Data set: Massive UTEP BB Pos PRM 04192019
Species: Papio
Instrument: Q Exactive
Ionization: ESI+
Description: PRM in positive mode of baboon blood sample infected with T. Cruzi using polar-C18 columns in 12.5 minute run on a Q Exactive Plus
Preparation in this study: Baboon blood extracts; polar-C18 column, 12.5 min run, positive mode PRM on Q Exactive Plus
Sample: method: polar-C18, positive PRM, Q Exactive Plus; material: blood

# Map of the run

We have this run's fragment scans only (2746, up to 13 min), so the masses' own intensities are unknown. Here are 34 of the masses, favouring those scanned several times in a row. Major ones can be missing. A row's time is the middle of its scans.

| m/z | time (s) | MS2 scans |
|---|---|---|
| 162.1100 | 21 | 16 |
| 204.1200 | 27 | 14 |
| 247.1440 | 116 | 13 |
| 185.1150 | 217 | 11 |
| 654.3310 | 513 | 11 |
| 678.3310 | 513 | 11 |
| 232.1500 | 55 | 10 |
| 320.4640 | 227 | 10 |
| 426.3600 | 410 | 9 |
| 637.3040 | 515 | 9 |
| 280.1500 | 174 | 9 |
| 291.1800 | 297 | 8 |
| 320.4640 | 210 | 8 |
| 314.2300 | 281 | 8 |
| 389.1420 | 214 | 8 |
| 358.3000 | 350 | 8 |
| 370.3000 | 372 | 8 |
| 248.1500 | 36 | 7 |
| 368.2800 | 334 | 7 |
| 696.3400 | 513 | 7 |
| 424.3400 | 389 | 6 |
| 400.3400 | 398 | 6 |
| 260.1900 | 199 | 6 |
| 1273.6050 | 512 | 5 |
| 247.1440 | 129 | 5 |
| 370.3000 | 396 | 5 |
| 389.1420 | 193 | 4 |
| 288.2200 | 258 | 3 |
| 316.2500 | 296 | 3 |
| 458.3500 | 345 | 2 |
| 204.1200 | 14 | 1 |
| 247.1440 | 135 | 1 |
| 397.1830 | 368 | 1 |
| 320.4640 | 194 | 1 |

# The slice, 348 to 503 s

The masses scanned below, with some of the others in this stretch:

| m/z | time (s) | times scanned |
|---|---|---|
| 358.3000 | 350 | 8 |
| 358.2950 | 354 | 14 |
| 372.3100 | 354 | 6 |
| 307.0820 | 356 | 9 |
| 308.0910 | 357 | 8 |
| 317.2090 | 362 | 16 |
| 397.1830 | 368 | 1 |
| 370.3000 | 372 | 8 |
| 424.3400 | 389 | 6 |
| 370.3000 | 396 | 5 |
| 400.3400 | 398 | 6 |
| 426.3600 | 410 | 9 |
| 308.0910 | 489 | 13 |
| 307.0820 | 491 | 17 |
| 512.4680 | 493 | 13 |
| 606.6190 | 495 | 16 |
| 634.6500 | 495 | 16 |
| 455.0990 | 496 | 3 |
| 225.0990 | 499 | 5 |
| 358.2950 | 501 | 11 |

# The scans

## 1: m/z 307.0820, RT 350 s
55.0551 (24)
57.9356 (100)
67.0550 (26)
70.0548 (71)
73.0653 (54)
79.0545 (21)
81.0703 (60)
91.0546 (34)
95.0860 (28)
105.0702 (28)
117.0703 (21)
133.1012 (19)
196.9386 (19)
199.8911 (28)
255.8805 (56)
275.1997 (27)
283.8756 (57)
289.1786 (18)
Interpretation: Best ion formula, uncertain: C15H15O7+. This spectrum alone may not be enough to confirm it.

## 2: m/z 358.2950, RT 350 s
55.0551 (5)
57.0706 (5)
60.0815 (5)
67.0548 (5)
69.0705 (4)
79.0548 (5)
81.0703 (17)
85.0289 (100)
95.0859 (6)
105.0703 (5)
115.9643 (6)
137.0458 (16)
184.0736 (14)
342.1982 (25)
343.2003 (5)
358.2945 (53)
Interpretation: Best ion formula, uncertain: C20H40NO4+. Estimated probability 0.75.
Peaks:
m/z 358.2945 C20H40NO4+ precursor
m/z 105.0703 C8H9+
m/z 95.0859 C7H11+
m/z 85.0289 C4H5O2+
m/z 81.0703 C6H9+
m/z 79.0548 C6H7+
m/z 69.0705 C5H9+
m/z 67.0548 C5H7+
m/z 60.0815 C3H10N+
m/z 57.0706 C4H9+
m/z 55.0551 C4H7+

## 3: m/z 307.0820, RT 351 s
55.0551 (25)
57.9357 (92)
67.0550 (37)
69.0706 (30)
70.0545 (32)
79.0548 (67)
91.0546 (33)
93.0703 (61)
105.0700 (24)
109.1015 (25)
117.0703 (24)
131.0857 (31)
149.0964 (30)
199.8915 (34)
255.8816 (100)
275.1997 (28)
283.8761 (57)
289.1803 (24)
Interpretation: Best ion formula, uncertain: C15H15O7+. This spectrum alone may not be enough to confirm it.

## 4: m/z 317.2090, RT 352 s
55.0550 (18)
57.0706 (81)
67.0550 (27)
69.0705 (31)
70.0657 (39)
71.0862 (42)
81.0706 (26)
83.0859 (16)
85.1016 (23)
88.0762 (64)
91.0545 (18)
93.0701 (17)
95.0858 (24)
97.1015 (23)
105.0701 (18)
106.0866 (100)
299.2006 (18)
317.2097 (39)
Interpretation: Neutral losses: H2O to 299.2006. Low-mass fragments fit 106.0866 C4H12NO2+, 105.0701 C8H9+, 97.1015 C7H13+, 95.0858 C7H11+, 93.0701 C7H9+, 91.0545 C7H7+, 88.0762 C4H10NO+, 85.1016 C6H13+, 83.0859 C6H11+, 81.0706 C6H9+, 71.0862 C5H11+, 70.0657 C4H8N+, 69.0705 C5H9+, 67.0550 C5H7+, 57.0706 C4H9+, 55.0550 C4H7+.

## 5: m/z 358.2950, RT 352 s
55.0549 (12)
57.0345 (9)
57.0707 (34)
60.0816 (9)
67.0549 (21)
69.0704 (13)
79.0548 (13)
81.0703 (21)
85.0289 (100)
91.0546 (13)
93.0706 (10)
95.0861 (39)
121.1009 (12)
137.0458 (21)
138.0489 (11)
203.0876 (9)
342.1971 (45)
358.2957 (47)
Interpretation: Composition C20H40NO4+; not identified further. Estimated probability 0.95. Likely class: Fatty Acyls. A better scan would help confirm this.
Peaks:
m/z 358.2957 C20H40NO4+ precursor
m/z 121.1009 C9H13+
m/z 95.0861 C7H11+
m/z 93.0706 C7H9+
m/z 91.0546 C7H7+
m/z 85.0289 C4H5O2+
m/z 81.0703 C6H9+
m/z 79.0548 C6H7+
m/z 69.0704 C5H9+
m/z 67.0549 C5H7+
m/z 60.0816 C3H10N+
m/z 57.0707 C4H9+
m/z 57.0345 C3H5O+
m/z 55.0549 C4H7+

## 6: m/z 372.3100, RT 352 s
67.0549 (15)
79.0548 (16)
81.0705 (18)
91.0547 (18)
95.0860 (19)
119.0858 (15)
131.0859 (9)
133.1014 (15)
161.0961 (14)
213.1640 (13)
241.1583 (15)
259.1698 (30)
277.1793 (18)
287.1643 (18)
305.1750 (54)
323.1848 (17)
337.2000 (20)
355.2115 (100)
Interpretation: Composition C21H42NO4+; not identified further. A better scan would help confirm this. Some main peaks are unassigned, so the spectrum may be mixed.

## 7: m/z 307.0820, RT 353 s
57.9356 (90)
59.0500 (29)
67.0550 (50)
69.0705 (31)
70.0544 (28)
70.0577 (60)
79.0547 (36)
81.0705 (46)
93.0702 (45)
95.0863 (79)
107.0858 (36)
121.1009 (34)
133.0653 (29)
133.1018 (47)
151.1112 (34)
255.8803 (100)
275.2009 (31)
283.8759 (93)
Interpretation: Low-mass fragments fit 133.1018 C10H13+, 107.0858 C8H11+, 95.0863 C7H11+, 93.0702 C7H9+, 81.0705 C6H9+, 79.0547 C6H7+, 69.0705 C5H9+, 67.0550 C5H7+, 59.0500 C3H7O+.

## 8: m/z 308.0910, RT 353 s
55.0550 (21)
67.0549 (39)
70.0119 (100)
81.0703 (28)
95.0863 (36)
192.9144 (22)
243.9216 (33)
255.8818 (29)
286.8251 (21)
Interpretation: Low-mass fragments fit 95.0863 C7H11+, 81.0703 C6H9+, 67.0549 C5H7+, 55.0550 C4H7+.

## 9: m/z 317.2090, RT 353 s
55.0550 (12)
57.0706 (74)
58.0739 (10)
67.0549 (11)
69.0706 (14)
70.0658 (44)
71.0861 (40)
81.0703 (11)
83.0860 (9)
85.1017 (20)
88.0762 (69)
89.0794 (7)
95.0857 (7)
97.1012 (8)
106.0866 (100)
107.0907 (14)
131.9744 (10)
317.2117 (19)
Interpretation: Low-mass fragments fit 106.0866 C4H12NO2+, 97.1012 C7H13+, 95.0857 C7H11+, 88.0762 C4H10NO+, 85.1017 C6H13+, 83.0860 C6H11+, 81.0703 C6H9+, 71.0861 C5H11+, 70.0658 C4H8N+, 69.0706 C5H9+, 67.0549 C5H7+, 57.0706 C4H9+, 55.0550 C4H7+. Tentative formulas, best first: C15H29N2O5+ 0.08.

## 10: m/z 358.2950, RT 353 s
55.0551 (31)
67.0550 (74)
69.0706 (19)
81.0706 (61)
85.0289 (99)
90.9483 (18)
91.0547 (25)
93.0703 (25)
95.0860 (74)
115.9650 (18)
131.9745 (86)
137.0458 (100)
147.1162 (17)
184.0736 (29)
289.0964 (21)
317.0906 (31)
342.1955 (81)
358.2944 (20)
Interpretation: Best ion formula, uncertain: C20H40NO4+. Estimated probability 0.65.
Peaks:
m/z 358.2944 C20H40NO4+ precursor
m/z 147.1162 C11H15+
m/z 95.0860 C7H11+
m/z 93.0703 C7H9+
m/z 91.0547 C7H7+
m/z 85.0289 C4H5O2+
m/z 81.0706 C6H9+
m/z 69.0706 C5H9+
m/z 67.0550 C5H7+
m/z 55.0551 C4H7+

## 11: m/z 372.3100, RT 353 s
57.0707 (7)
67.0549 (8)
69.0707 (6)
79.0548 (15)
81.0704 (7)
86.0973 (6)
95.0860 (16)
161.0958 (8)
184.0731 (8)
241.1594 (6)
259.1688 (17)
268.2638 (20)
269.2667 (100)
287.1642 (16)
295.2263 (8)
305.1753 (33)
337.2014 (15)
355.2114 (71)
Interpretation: Best ion formula, uncertain: C21H42NO4+. A better scan would help confirm this. Some main peaks are unassigned, so the spectrum may be mixed.

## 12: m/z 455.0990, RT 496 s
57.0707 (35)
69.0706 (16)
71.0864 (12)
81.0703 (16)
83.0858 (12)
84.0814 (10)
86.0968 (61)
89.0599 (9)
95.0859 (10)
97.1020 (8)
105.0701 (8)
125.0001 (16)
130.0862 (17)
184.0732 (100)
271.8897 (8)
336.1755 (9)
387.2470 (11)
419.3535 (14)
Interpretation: Low-mass fragments fit 105.0701 C8H9+, 97.1020 C7H13+, 95.0859 C7H11+, 89.0599 C4H9O2+, 86.0968 C5H12N+, 84.0814 C5H10N+, 83.0858 C6H11+, 81.0703 C6H9+, 71.0864 C5H11+, 69.0706 C5H9+, 57.0707 C4H9+.

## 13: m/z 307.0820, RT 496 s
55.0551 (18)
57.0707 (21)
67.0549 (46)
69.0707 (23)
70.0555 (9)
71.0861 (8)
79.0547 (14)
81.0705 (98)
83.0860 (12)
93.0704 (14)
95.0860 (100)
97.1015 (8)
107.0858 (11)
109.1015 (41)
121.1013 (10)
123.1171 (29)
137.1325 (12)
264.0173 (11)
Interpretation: Tentative formulas, best first: C15H15O7+ 0.65. Under C15H15O7+: assigned product ions: 107.0858 C8H11+, 95.0860 C7H11+, 93.0704 C7H9+, 81.0705 C6H9+, 79.0547 C6H7+, 69.0707 C5H9+, 67.0549 C5H7+, 57.0707 C4H9+, 55.0551 C4H7+.

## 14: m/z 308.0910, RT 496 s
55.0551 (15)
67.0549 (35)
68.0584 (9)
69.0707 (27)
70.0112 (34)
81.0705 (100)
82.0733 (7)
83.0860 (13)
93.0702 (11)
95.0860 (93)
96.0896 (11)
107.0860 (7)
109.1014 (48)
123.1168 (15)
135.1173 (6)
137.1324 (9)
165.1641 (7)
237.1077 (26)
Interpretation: Low-mass fragments fit 109.1014 C8H13+, 107.0860 C8H11+, 95.0860 C7H11+, 93.0702 C7H9+, 83.0860 C6H11+, 81.0705 C6H9+, 69.0707 C5H9+, 67.0549 C5H7+, 55.0551 C4H7+. Tentative formulas, best first: C10H18N3O6S+ 0.14.

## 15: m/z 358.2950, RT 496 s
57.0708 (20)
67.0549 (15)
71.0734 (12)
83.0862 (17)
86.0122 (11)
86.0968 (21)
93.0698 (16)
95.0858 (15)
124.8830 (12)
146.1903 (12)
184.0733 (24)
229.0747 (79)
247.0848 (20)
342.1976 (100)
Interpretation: Best ion formula, uncertain: C20H40NO4+.

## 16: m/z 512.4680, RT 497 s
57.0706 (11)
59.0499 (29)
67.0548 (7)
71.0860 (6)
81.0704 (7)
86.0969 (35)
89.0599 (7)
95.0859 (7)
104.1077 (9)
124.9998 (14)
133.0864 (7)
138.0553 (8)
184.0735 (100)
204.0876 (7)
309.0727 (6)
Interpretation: Low-mass fragments fit 104.1077 C5H14NO+, 95.0859 C7H11+, 89.0599 C4H9O2+, 86.0969 C5H12N+, 81.0704 C6H9+, 71.0860 C5H11+, 67.0548 C5H7+, 59.0499 C3H7O+, 57.0706 C4H9+.

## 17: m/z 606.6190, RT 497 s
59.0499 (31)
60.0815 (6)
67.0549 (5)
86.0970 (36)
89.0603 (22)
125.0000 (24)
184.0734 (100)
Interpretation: Low-mass fragments fit 89.0603 C4H9O2+, 86.0970 C5H12N+, 60.0815 C3H10N+, 59.0499 C3H7O+.

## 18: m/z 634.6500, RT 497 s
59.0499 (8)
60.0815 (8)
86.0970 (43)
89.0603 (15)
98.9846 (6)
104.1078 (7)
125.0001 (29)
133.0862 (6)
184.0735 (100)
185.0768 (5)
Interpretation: Low-mass fragments fit 104.1078 C5H14NO+, 89.0603 C4H9O2+, 86.0970 C5H12N+, 60.0815 C3H10N+, 59.0499 C3H7O+.

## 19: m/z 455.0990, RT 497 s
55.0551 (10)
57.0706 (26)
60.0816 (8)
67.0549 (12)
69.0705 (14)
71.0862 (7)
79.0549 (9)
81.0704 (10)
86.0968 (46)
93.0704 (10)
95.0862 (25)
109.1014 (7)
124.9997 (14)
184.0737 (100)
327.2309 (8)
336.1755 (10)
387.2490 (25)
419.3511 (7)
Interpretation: Low-mass fragments fit 109.1014 C8H13+, 95.0862 C7H11+, 93.0704 C7H9+, 86.0968 C5H12N+, 81.0704 C6H9+, 79.0549 C6H7+, 71.0862 C5H11+, 69.0705 C5H9+, 67.0549 C5H7+, 60.0816 C3H10N+, 57.0706 C4H9+, 55.0551 C4H7+.

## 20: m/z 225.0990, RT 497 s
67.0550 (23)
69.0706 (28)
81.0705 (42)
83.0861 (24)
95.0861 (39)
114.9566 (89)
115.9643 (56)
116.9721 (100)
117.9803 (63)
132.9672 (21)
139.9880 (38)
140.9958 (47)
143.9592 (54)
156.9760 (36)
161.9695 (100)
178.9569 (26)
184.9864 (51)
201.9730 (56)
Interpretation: Reads as inorganic or metal-containing ion. A better scan would help confirm this. Estimated probability 0.78.

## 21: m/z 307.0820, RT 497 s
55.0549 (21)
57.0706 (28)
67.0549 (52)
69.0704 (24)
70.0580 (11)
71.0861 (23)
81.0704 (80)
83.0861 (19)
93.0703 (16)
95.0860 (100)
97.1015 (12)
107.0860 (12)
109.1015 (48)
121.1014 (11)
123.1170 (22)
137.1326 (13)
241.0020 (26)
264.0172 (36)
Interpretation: Tentative formulas, best first: C15H15O7+ 0.52. Under C15H15O7+: assigned ions: 107.0860 C8H11+, 95.0860 C7H11+, 93.0703 C7H9+, 81.0704 C6H9+, 69.0704 C5H9+, 67.0549 C5H7+, 57.0706 C4H9+, 55.0549 C4H7+.

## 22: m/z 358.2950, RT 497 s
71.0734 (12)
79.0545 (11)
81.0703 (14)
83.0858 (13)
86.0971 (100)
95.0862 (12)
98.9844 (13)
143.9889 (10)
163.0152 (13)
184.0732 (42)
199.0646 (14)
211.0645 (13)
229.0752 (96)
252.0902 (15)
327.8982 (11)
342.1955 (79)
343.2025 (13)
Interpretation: Low-mass fragments fit 95.0862 C7H11+, 86.0971 C5H12N+, 83.0858 C6H11+, 81.0703 C6H9+, 79.0545 C6H7+.

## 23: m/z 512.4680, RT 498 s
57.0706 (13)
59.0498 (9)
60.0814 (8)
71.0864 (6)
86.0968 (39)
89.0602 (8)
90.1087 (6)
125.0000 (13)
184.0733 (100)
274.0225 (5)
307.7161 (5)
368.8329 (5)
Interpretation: Low-mass fragments fit 89.0602 C4H9O2+, 86.0968 C5H12N+, 71.0864 C5H11+, 60.0814 C3H10N+, 59.0498 C3H7O+, 57.0706 C4H9+.

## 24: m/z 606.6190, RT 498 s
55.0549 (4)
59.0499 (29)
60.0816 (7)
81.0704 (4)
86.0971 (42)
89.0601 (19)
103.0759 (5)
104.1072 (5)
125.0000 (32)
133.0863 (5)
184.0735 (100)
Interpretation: Low-mass fragments fit 89.0601 C4H9O2+, 86.0971 C5H12N+, 60.0816 C3H10N+, 59.0499 C3H7O+.

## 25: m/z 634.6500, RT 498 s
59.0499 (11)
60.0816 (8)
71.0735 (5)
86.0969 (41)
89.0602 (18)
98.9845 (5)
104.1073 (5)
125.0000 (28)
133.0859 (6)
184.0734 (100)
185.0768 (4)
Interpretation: Low-mass fragments fit 104.1073 C5H14NO+, 89.0602 C4H9O2+, 86.0969 C5H12N+, 60.0816 C3H10N+, 59.0499 C3H7O+.

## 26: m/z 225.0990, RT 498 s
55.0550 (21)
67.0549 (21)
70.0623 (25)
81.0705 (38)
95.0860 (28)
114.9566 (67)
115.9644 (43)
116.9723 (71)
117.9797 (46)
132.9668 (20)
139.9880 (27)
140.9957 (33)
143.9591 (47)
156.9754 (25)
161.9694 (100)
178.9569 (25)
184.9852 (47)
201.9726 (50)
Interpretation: Reads as inorganic or metal-containing ion. A better scan would help confirm this. Estimated probability 0.78.

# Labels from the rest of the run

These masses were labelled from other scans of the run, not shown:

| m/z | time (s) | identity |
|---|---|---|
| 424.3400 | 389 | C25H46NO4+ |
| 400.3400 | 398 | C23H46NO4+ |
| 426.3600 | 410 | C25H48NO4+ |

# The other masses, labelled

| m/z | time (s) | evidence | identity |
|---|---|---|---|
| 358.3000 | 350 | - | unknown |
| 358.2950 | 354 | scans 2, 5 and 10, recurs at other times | tentatively C20H40NO4+ (perhaps background, or a peak's tail) |
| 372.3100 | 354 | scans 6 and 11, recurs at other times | probably C21H42NO4+ (the spectrum may be mixed) (perhaps background, or a peak's tail) |
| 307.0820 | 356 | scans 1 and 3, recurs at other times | tentatively C15H15O7+ (perhaps background, or a peak's tail) |
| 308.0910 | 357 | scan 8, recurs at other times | unknown (perhaps background, or a peak's tail) |
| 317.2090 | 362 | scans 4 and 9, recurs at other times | unknown (perhaps background, or a peak's tail) |
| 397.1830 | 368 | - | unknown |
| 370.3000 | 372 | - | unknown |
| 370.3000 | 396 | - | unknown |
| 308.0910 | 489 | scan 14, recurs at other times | unknown (perhaps background, or a peak's tail) |
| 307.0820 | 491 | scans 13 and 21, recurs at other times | unknown (perhaps background, or a peak's tail) |
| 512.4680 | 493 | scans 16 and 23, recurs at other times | unknown (perhaps background, or a peak's tail) |
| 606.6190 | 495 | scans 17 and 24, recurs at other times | unknown (perhaps background, or a peak's tail) |
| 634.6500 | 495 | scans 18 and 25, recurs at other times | unknown (perhaps background, or a peak's tail) |
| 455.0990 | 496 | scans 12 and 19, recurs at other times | unknown (perhaps background, or a peak's tail) |
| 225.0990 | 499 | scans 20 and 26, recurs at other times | probably an inorganic or metal-containing ion (perhaps background, or a peak's tail) |
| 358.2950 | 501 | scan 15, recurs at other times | tentatively C20H40NO4+ (perhaps background, or a peak's tail) |